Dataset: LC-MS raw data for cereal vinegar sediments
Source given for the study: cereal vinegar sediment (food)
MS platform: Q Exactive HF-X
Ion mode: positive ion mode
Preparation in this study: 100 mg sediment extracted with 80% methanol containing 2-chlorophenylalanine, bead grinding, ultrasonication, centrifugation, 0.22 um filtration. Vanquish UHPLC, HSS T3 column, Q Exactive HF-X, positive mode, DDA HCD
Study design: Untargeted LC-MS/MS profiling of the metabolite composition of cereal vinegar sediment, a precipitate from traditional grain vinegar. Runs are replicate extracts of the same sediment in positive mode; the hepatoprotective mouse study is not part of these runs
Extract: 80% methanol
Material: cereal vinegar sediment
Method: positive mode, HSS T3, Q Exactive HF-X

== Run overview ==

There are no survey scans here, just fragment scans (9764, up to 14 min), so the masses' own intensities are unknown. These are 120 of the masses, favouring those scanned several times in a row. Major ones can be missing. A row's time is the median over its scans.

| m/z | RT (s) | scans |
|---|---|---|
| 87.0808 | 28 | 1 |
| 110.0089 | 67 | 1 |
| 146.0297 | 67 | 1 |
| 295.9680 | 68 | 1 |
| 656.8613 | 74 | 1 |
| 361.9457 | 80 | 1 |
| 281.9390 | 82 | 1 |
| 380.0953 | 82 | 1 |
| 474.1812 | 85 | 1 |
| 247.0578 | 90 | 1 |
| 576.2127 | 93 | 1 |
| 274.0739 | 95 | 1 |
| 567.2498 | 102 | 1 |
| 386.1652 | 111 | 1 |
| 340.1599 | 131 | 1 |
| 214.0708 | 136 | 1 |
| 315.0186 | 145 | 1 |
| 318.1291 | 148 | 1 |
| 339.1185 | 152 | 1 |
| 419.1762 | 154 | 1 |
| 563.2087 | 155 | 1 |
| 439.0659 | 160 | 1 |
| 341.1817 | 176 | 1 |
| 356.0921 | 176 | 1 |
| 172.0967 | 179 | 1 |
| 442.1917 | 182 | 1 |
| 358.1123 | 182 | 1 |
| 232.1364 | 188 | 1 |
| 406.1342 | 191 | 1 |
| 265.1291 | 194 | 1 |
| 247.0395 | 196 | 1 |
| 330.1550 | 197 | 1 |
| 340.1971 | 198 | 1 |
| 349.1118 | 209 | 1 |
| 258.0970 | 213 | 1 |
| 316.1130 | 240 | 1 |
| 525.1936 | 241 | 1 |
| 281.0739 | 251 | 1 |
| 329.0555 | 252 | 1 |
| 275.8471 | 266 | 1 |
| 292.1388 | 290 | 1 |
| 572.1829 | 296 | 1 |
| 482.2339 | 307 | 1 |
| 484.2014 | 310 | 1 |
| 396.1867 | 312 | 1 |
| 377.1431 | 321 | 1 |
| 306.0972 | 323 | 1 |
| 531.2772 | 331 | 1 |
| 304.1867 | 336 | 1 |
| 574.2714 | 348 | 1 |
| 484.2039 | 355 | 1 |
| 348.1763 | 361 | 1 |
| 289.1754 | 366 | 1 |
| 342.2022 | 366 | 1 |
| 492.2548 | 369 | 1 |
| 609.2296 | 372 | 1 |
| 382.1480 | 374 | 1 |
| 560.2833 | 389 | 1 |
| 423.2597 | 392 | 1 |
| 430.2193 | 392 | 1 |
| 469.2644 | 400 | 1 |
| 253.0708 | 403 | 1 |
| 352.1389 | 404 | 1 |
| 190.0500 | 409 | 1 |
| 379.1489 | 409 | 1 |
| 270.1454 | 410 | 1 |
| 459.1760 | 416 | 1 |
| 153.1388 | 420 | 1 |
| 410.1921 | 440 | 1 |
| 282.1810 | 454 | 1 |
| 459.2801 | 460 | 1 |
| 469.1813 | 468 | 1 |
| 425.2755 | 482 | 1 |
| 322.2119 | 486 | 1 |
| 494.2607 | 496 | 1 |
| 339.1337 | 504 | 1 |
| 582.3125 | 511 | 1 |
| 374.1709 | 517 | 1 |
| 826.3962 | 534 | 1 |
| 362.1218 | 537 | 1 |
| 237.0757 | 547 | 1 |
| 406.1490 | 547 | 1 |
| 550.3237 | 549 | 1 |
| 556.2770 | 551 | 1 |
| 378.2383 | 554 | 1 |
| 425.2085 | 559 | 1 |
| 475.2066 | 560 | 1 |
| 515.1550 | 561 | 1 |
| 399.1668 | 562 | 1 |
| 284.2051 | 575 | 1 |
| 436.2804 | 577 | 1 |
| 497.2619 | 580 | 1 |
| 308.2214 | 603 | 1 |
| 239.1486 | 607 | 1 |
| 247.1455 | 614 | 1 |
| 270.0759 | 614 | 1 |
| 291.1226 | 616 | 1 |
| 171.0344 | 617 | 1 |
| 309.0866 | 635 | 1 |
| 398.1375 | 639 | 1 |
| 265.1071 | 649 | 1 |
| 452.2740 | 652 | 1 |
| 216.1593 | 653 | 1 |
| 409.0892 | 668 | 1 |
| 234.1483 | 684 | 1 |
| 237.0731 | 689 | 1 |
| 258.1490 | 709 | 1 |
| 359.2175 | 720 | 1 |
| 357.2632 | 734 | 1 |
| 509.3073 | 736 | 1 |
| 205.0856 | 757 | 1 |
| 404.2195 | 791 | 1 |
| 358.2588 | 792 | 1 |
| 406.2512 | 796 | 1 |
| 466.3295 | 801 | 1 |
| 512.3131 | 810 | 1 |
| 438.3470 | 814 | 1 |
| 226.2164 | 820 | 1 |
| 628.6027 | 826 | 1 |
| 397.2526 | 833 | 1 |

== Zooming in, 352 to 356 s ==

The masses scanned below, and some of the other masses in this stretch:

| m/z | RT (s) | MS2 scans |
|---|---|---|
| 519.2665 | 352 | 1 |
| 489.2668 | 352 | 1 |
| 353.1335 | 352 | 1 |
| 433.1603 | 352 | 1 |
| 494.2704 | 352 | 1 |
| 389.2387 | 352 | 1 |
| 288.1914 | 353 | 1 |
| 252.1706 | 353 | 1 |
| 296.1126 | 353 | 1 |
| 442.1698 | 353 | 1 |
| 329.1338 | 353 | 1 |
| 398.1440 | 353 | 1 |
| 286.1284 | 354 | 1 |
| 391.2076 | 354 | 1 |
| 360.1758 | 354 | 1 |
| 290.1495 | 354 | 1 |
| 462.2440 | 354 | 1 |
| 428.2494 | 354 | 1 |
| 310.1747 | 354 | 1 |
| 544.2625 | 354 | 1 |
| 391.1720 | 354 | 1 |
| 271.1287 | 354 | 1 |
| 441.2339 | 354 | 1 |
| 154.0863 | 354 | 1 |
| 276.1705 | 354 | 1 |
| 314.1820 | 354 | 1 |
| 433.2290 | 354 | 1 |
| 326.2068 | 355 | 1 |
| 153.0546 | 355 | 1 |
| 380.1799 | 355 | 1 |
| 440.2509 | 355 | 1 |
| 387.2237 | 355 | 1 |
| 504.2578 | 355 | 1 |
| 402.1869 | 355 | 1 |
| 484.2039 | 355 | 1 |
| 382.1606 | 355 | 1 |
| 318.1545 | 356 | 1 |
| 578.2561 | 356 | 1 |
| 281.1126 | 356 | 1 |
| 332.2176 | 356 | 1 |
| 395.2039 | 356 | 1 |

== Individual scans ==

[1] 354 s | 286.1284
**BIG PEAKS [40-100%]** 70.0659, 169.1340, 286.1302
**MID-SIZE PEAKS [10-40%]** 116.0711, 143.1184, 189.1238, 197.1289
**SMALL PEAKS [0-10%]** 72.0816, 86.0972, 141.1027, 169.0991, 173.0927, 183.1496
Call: Tentative composition C13H20NO6+. The call may need more than this one scan. (p = 0.63).
Assigned peaks:
  m/z 70.0659 C4H8N+
  m/z 72.0816 C4H10N+
  m/z 86.0972 C5H12N+
  m/z 116.0711 C5H10NO2+
  m/z 286.1302 C13H20NO6+ (precursor)

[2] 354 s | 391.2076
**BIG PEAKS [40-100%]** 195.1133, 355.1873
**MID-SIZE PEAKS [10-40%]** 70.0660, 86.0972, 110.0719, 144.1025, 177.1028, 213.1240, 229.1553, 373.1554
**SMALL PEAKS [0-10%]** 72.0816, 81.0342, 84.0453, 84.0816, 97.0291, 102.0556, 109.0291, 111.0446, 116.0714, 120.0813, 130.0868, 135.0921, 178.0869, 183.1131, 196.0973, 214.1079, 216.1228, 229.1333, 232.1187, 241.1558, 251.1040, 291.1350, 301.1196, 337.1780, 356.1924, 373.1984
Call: Likely formula C17H30N2O8 ([M+H]+, ion C17H31N2O8+). (p = 0.95). Class: Carboxylic acids and derivatives.
Assigned peaks:
  m/z 70.0660 C4H8N+
  m/z 72.0816 C4H10N+
  m/z 81.0342 C5H5O+
  m/z 84.0453 C4H6NO+
  m/z 84.0816 C5H10N+
  m/z 86.0972 C5H12N+
  m/z 97.0291 C5H5O2+
  m/z 102.0556 C4H8NO2+
  m/z 111.0446 C6H7O2+
  m/z 116.0714 C5H10NO2+
  m/z 120.0813 C8H10N+
  m/z 130.0868 C6H12NO2+
  m/z 144.1025 C7H14NO2+
  m/z 177.1028 C10H13N2O+
  m/z 178.0869 C10H12NO2+
  m/z 183.1131 C9H15N2O2+
  m/z 195.1133 C10H15N2O2+
  m/z 196.0973 C10H14NO3+
  m/z 213.1240 C10H17N2O3+
  m/z 214.1079 C10H16NO4+
  m/z 229.1553 C11H21N2O3+
  m/z 232.1187 C10H18NO5+
  m/z 241.1558 C12H21N2O3+
  m/z 337.1780 C17H25N2O5+
  m/z 355.1873 C17H27N2O6+
  m/z 373.1984 C17H29N2O7+

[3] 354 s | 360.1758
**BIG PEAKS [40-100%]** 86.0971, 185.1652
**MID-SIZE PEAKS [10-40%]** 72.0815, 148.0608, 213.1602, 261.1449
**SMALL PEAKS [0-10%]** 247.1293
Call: Tentative composition C15H26N3O7+. (p = 0.50).
Assigned peaks:
  m/z 72.0815 C4H10N+
  m/z 86.0971 C5H12N+
  m/z 148.0608 C5H10NO4+
  m/z 185.1652 C10H21N2O+
  m/z 213.1602 C11H21N2O2+
  m/z 261.1449 C11H21N2O5+

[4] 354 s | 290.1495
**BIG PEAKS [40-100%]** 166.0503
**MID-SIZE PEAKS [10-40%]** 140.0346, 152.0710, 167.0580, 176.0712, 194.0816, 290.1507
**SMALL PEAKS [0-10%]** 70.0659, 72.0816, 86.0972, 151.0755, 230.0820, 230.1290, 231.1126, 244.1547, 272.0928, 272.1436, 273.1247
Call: The ion is C15H20N3O3+. (p = 0.94).
Assigned peaks:
  m/z 70.0659 C4H8N+
  m/z 86.0972 C5H12N+
  m/z 140.0346 C6H6NO3+
  m/z 152.0710 C8H10NO2+
  m/z 166.0503 C8H8NO3+
  m/z 167.0580 C8H9NO3+•
  m/z 176.0712 C10H10NO2+
  m/z 194.0816 C10H12NO3+
  m/z 230.0820 C13H12NO3+
  m/z 230.1290 C13H16N3O+
  m/z 273.1247 C15H17N2O3+
  m/z 290.1507 C15H20N3O3+ (precursor)

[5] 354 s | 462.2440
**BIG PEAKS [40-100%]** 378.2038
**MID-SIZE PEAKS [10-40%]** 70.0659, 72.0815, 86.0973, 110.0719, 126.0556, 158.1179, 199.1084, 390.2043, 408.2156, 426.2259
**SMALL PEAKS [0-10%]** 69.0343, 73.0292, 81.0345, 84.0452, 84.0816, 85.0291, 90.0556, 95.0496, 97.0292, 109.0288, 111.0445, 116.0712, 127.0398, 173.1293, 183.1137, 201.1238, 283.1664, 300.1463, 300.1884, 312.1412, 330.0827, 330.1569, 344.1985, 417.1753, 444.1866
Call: Mass differences fit 2 H2O to 426.2259, 3 H2O to 408.2156. Candidate ion formulas, none certain: C20H36N3O9+, score 0.51. The first would be C20H35N3O9 as [M+H]+. If C20H36N3O9+: peaks explained: 426.2259 C20H32N3O7+, 408.2156 C20H30N3O6+, 390.2043 C20H28N3O5+, 378.2038 C19H28N3O5+, 344.1985 C19H26N3O3+, 330.1569 C15H24NO7+, 312.1412 C10H22N3O8+, 300.1463 C14H22NO6+, 283.1664 C14H23N2O4+, 201.1238 C9H17N2O3+, 199.1084 C9H15N2O3+, 183.1137 C9H15N2O2+, 173.1293 C8H17N2O2+, 158.1179 C8H16NO2+, 127.0398 C6H7O3+, 126.0556 C6H8NO2+, 116.0712 C5H10NO2+, 111.0445 C6H7O2+, 110.0719 C5H8N3+, 109.0288 C6H5O2+, 97.0292 C5H5O2+, 95.0496 C6H7O+, 90.0556 C3H8NO2+, 86.0973 C5H12N+, 85.0291 C4H5O2+, 84.0816 C5H10N+, 84.0452 C4H6NO+, 81.0345 C5H5O+, 73.0292 C3H5O2+, 72.0815 C4H10N+, 70.0659 C4H8N+, 69.0343 C4H5O+.

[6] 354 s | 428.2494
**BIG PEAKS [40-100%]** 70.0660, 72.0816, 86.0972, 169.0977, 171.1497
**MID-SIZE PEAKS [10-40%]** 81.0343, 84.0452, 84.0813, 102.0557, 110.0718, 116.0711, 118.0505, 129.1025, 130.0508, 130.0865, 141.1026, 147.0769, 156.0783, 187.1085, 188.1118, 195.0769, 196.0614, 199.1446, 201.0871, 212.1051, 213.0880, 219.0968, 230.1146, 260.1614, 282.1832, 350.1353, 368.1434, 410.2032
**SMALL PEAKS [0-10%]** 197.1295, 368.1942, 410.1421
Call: Likely formula C19H33N5O6 ([M+H]+, ion C19H34N5O6+). (p = 0.82).
Assigned peaks:
  m/z 70.0660 C4H8N+
  m/z 72.0816 C4H10N+
  m/z 81.0343 C5H5O+
  m/z 84.0452 C4H6NO+
  m/z 84.0813 C5H10N+
  m/z 86.0972 C5H12N+
  m/z 102.0557 C4H8NO2+
  m/z 110.0718 C5H8N3+
  m/z 116.0711 C5H10NO2+
  m/z 118.0505 C4H8NO3+
  m/z 129.1025 C6H13N2O+
  m/z 130.0508 C5H8NO3+
  m/z 130.0865 C6H12NO2+
  m/z 141.1026 C7H13N2O+
  m/z 147.0769 C5H11N2O3+
  m/z 156.0783 C6H10N3O2+
  m/z 169.0977 C8H13N2O2+
  m/z 171.1497 C9H19N2O+
  m/z 187.1085 C8H15N2O3+
  m/z 195.0769 C9H11N2O3+
  m/z 196.0614 C9H10NO4+
  m/z 197.1295 C10H17N2O2+
  m/z 199.1446 C10H19N2O2+
  m/z 201.0871 C8H13N2O4+
  m/z 212.1051 C11H16O4+•
  m/z 213.0880 C9H13N2O4+
  m/z 230.1146 C9H16N3O4+
  m/z 260.1614 C11H22N3O4+
  m/z 282.1832 C14H24N3O3+
  m/z 368.1942 C16H26N5O5+

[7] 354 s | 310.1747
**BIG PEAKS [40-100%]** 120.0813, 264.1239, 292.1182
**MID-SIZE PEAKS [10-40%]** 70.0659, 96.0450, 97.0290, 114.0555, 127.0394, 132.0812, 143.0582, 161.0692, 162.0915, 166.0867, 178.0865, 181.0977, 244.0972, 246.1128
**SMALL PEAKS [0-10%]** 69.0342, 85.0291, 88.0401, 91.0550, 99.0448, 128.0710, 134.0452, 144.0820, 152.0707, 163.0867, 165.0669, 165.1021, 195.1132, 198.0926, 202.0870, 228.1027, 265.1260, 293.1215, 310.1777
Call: Likely formula C13H25N3O4 ([M+Na]+, ion C13H25N3NaO4+). Another ion of the same compound would help confirm this. (p = 0.82).
Assigned peaks:
  m/z 69.0342 C4H5O+
  m/z 70.0659 C4H8N+
  m/z 85.0291 C4H5O2+
  m/z 88.0401 C3H6NO2+
  m/z 91.0550 C7H7+
  m/z 96.0450 C5H6NO+
  m/z 97.0290 C5H5O2+
  m/z 99.0448 C5H7O2+
  m/z 114.0555 C5H8NO2+
  m/z 120.0813 C8H10N+
  m/z 127.0394 C6H7O3+
  m/z 128.0710 C6H10NO2+
  m/z 132.0812 C9H10N+
  m/z 134.0452 C4H8NO4+
  m/z 144.0820 C10H10N+
  m/z 152.0707 C8H10NO2+
  m/z 161.0692 C7H10N2NaO+
  m/z 162.0915 C10H12NO+
  m/z 163.0867 C9H11N2O+
  m/z 165.0669 C8H9N2O2+
  m/z 165.1021 C9H13N2O+
  m/z 166.0867 C9H12NO2+
  m/z 178.0865 C10H12NO2+
  m/z 181.0977 C9H13N2O2+
  m/z 195.1132 C10H15N2O2+
  m/z 310.1777 C13H25N3NaO4+ (precursor)

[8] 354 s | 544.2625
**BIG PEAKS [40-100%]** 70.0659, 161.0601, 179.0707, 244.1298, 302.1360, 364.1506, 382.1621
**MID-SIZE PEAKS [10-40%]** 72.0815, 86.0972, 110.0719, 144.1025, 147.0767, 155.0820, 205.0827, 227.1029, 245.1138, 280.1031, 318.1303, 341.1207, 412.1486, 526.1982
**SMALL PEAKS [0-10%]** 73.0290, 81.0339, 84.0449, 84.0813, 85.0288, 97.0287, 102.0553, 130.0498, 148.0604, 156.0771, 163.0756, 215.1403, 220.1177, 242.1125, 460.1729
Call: Low-mass fragments fit 156.0771 C6H10N3O2+, 155.0820 C7H11N2O2+, 147.0767 C5H11N2O3+, 144.1025 C7H14NO2+, 110.0719 C5H8N3+, 102.0553 C4H8NO2+, 97.0287 C5H5O2+, 86.0972 C5H12N+, 85.0288 C4H5O2+, 84.0813 C5H10N+, 84.0449 C4H6NO+, 81.0339 C5H5O+, 73.0290 C3H5O2+, 72.0815 C4H10N+, 70.0659 C4H8N+. Possible markers: 86.0972 (leucine or isoleucine immonium), 70.0659 (proline immonium).

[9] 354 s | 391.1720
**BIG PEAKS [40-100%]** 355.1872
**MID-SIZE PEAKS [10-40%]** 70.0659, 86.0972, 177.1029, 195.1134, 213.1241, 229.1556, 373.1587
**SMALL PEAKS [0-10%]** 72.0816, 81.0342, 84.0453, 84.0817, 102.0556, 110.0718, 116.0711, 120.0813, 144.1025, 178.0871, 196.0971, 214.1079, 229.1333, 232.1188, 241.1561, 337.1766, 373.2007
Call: Low-mass fragments fit 120.0813 C8H10N+, 110.0718 C5H8N3+, 86.0972 C5H12N+, 81.0342 C5H5O+, 72.0816 C4H10N+, 70.0659 C4H8N+. Possible markers: 70.0659 (proline immonium).

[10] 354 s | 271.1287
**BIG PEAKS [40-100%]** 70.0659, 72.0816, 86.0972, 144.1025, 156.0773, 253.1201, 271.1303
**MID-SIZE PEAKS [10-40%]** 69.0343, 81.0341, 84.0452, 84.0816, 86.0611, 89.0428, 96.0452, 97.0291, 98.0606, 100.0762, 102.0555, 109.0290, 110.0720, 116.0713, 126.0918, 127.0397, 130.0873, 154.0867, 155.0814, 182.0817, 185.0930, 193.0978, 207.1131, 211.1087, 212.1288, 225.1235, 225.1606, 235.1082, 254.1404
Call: Tentative composition C12H19N2O5+. (p = 0.87).
Assigned peaks:
  m/z 69.0343 C4H5O+
  m/z 70.0659 C4H8N+
  m/z 72.0816 C4H10N+
  m/z 81.0341 C5H5O+
  m/z 84.0452 C4H6NO+
  m/z 84.0816 C5H10N+
  m/z 86.0611 C4H8NO+
  m/z 86.0972 C5H12N+
  m/z 96.0452 C5H6NO+
  m/z 97.0291 C5H5O2+
  m/z 98.0606 C5H8NO+
  m/z 100.0762 C5H10NO+
  m/z 102.0555 C4H8NO2+
  m/z 109.0290 C6H5O2+
  m/z 116.0713 C5H10NO2+
  m/z 126.0918 C7H12NO+
  m/z 127.0397 C6H7O3+
  m/z 130.0873 C6H12NO2+
  m/z 144.1025 C7H14NO2+
  m/z 154.0867 C8H12NO2+
  m/z 155.0814 C7H11N2O2+
  m/z 182.0817 C9H12NO3+
  m/z 185.0930 C8H13N2O3+
  m/z 193.0978 C10H13N2O2+
  m/z 207.1131 C11H15N2O2+
  m/z 211.1087 C10H15N2O3+
  m/z 212.1288 C11H18NO3+
  m/z 225.1235 C11H17N2O3+
  m/z 235.1082 C12H15N2O3+
  m/z 253.1201 C12H17N2O4+
  m/z 271.1303 C12H19N2O5+ (precursor)

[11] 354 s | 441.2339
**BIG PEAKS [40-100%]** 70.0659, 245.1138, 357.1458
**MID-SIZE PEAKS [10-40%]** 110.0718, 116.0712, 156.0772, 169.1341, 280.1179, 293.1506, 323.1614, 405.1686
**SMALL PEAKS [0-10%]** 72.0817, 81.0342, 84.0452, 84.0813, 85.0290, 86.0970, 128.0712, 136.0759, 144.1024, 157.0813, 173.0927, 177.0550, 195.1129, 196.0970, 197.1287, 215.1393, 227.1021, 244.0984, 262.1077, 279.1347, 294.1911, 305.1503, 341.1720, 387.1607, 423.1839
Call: Likely formula C20H32N4O7 ([M+H]+, ion C20H33N4O7+). (p = 0.99).
Assigned peaks:
  m/z 70.0659 C4H8N+
  m/z 72.0817 C4H10N+
  m/z 81.0342 C5H5O+
  m/z 84.0452 C4H6NO+
  m/z 86.0970 C5H12N+
  m/z 110.0718 C5H8N3+
  m/z 116.0712 C5H10NO2+
  m/z 128.0712 C6H10NO2+
  m/z 136.0759 C8H10NO+
  m/z 144.1024 C7H14NO2+
  m/z 156.0772 C6H10N3O2+
  m/z 169.1341 C9H17N2O+
  m/z 177.0550 C10H9O3+
  m/z 195.1129 C10H15N2O2+
  m/z 197.1287 C10H17N2O2+
  m/z 245.1138 C10H17N2O5+
  m/z 262.1077 C14H16NO4+
  m/z 279.1347 C14H19N2O4+
  m/z 280.1179 C12H16N4O4+•
  m/z 293.1506 C15H21N2O4+
  m/z 305.1503 C16H21N2O4+
  m/z 323.1614 C16H23N2O5+
  m/z 341.1720 C16H25N2O6+

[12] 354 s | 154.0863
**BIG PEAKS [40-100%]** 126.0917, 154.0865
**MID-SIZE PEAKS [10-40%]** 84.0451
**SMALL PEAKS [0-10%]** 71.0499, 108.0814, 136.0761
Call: The ion is C8H12NO2+. (p = 1.00).
Assigned peaks:
  m/z 84.0451 C4H6NO+
  m/z 108.0814 C7H10N+
  m/z 126.0917 C7H12NO+
  m/z 136.0761 C8H10NO+
  m/z 154.0865 C8H12NO2+ (precursor)

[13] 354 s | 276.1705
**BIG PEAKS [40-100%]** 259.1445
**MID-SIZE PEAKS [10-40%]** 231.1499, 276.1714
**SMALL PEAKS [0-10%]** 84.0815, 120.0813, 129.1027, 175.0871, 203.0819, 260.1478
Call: Likely formula C15H21N3O2 ([M+H]+, ion C15H22N3O2+). (p = 0.71). Class: Carboxylic acids and derivatives.
Assigned peaks:
  m/z 84.0815 C5H10N+
  m/z 120.0813 C8H10N+
  m/z 129.1027 C6H13N2O+
  m/z 175.0871 C10H11N2O+
  m/z 203.0819 C11H11N2O2+
  m/z 231.1499 C14H19N2O+
  m/z 259.1445 C15H19N2O2+
  m/z 276.1714 C15H22N3O2+ (precursor)
Possible structures for C15H21N3O2 [M+H]+ (probability):
  3-(4-aminobutyl)-6-benzylpiperazine-2,5-dione, NCCCCC1NC(=O)C(Cc2ccccc2)NC1=O 0.39
  not listed 0.61

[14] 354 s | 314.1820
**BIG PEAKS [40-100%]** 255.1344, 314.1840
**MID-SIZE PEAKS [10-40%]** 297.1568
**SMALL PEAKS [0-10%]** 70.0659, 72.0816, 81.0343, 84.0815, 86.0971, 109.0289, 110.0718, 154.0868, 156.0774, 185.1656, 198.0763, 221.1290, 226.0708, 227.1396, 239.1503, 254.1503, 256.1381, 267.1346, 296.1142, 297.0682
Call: Tentative composition C13H24N5O4+. (p = 0.82).
Assigned peaks:
  m/z 70.0659 C4H8N+
  m/z 72.0816 C4H10N+
  m/z 86.0971 C5H12N+
  m/z 185.1656 C10H21N2O+
  m/z 198.0763 C9H12NO4+
  m/z 221.1290 C12H17N2O2+
  m/z 227.1396 C11H19N2O3+
  m/z 254.1503 C12H20N3O3+
  m/z 255.1344 C12H19N2O4+
  m/z 297.1568 C13H21N4O4+
  m/z 314.1840 C13H24N5O4+ (precursor)

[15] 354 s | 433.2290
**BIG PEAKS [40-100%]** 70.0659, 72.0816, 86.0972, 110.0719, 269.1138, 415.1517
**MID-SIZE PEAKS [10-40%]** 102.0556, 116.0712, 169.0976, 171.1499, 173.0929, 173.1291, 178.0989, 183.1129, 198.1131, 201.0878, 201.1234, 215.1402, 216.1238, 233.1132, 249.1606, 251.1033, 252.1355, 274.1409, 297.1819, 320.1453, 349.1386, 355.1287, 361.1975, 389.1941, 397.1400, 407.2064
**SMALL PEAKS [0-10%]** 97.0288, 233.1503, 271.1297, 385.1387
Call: Likely formula C18H32N4O8 ([M+H]+, ion C18H33N4O8+). (p = 0.73).
Assigned peaks:
  m/z 70.0659 C4H8N+
  m/z 72.0816 C4H10N+
  m/z 86.0972 C5H12N+
  m/z 97.0288 C5H5O2+
  m/z 102.0556 C4H8NO2+
  m/z 110.0719 C5H8N3+
  m/z 116.0712 C5H10NO2+
  m/z 169.0976 C8H13N2O2+
  m/z 171.1499 C9H19N2O+
  m/z 173.0929 C7H13N2O3+
  m/z 173.1291 C8H17N2O2+
  m/z 178.0989 C9H12N3O+
  m/z 183.1129 C9H15N2O2+
  m/z 198.1131 C10H16NO3+
  m/z 201.0878 C8H13N2O4+
  m/z 201.1234 C9H17N2O3+
  m/z 215.1402 C10H19N2O3+
  m/z 216.1238 C10H18NO4+
  m/z 233.1503 C10H21N2O4+
  m/z 249.1606 C14H21N2O2+
  m/z 252.1355 C12H18N3O3+
  m/z 269.1138 C12H17N2O5+
  m/z 271.1297 C12H19N2O5+
  m/z 274.1409 C11H20N3O5+
  m/z 297.1819 C15H25N2O4+
  m/z 361.1975 C16H29N2O7+
  m/z 389.1941 C17H29N2O8+
Possible structures for C18H32N4O8 [M+H]+ (probability):
  O=C(O)CN1CCCN(CC(=O)O)CCN(CC(=O)O)CCCN(CC(=O)O)CC1 0.38
  Asp-Leu-Val-Ser, CC(C)CC(NC(=O)C(N)CC(=O)O)C(=O)NC(C(=O)NC(CO)C(=O)O)C(C)C 0.04
  not listed 0.58

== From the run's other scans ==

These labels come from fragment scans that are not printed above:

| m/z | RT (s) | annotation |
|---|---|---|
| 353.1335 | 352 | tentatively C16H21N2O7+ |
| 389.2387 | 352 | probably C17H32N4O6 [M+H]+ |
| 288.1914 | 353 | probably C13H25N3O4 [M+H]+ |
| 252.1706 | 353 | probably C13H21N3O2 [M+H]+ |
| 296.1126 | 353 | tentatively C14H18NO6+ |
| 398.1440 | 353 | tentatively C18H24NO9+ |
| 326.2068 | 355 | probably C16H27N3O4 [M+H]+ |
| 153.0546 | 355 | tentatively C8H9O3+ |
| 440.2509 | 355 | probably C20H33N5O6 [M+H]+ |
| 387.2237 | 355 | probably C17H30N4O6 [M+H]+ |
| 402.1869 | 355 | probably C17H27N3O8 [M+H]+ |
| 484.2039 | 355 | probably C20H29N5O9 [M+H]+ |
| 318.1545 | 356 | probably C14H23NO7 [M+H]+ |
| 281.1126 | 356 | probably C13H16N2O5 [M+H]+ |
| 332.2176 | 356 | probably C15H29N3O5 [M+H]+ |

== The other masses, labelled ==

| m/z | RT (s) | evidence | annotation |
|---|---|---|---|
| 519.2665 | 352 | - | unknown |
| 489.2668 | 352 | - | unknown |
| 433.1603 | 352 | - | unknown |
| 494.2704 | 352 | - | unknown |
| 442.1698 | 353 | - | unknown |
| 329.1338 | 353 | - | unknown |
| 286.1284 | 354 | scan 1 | tentatively C13H20NO6+ |
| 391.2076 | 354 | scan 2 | probably C17H30N2O8 [M+H]+ |
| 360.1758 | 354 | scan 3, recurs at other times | tentatively C15H26N3O7+ (perhaps background, or a peak's tail) |
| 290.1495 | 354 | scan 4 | C15H20N3O3+ |
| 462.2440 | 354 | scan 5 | unknown |
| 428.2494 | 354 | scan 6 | probably C19H33N5O6 [M+H]+ |
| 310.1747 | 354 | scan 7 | probably C13H25N3O4 [M+Na]+ |
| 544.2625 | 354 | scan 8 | unknown |
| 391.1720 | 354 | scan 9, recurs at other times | unknown (perhaps background, or a peak's tail) |
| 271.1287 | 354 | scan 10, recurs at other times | tentatively C12H19N2O5+ (perhaps background, or a peak's tail) |
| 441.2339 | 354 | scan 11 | probably C20H32N4O7 [M+H]+ |
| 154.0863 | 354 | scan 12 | C8H12NO2+ |
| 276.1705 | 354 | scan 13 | probably C15H21N3O2 [M+H]+ |
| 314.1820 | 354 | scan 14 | tentatively C13H24N5O4+ |
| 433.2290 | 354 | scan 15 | probably C18H32N4O8 [M+H]+ |
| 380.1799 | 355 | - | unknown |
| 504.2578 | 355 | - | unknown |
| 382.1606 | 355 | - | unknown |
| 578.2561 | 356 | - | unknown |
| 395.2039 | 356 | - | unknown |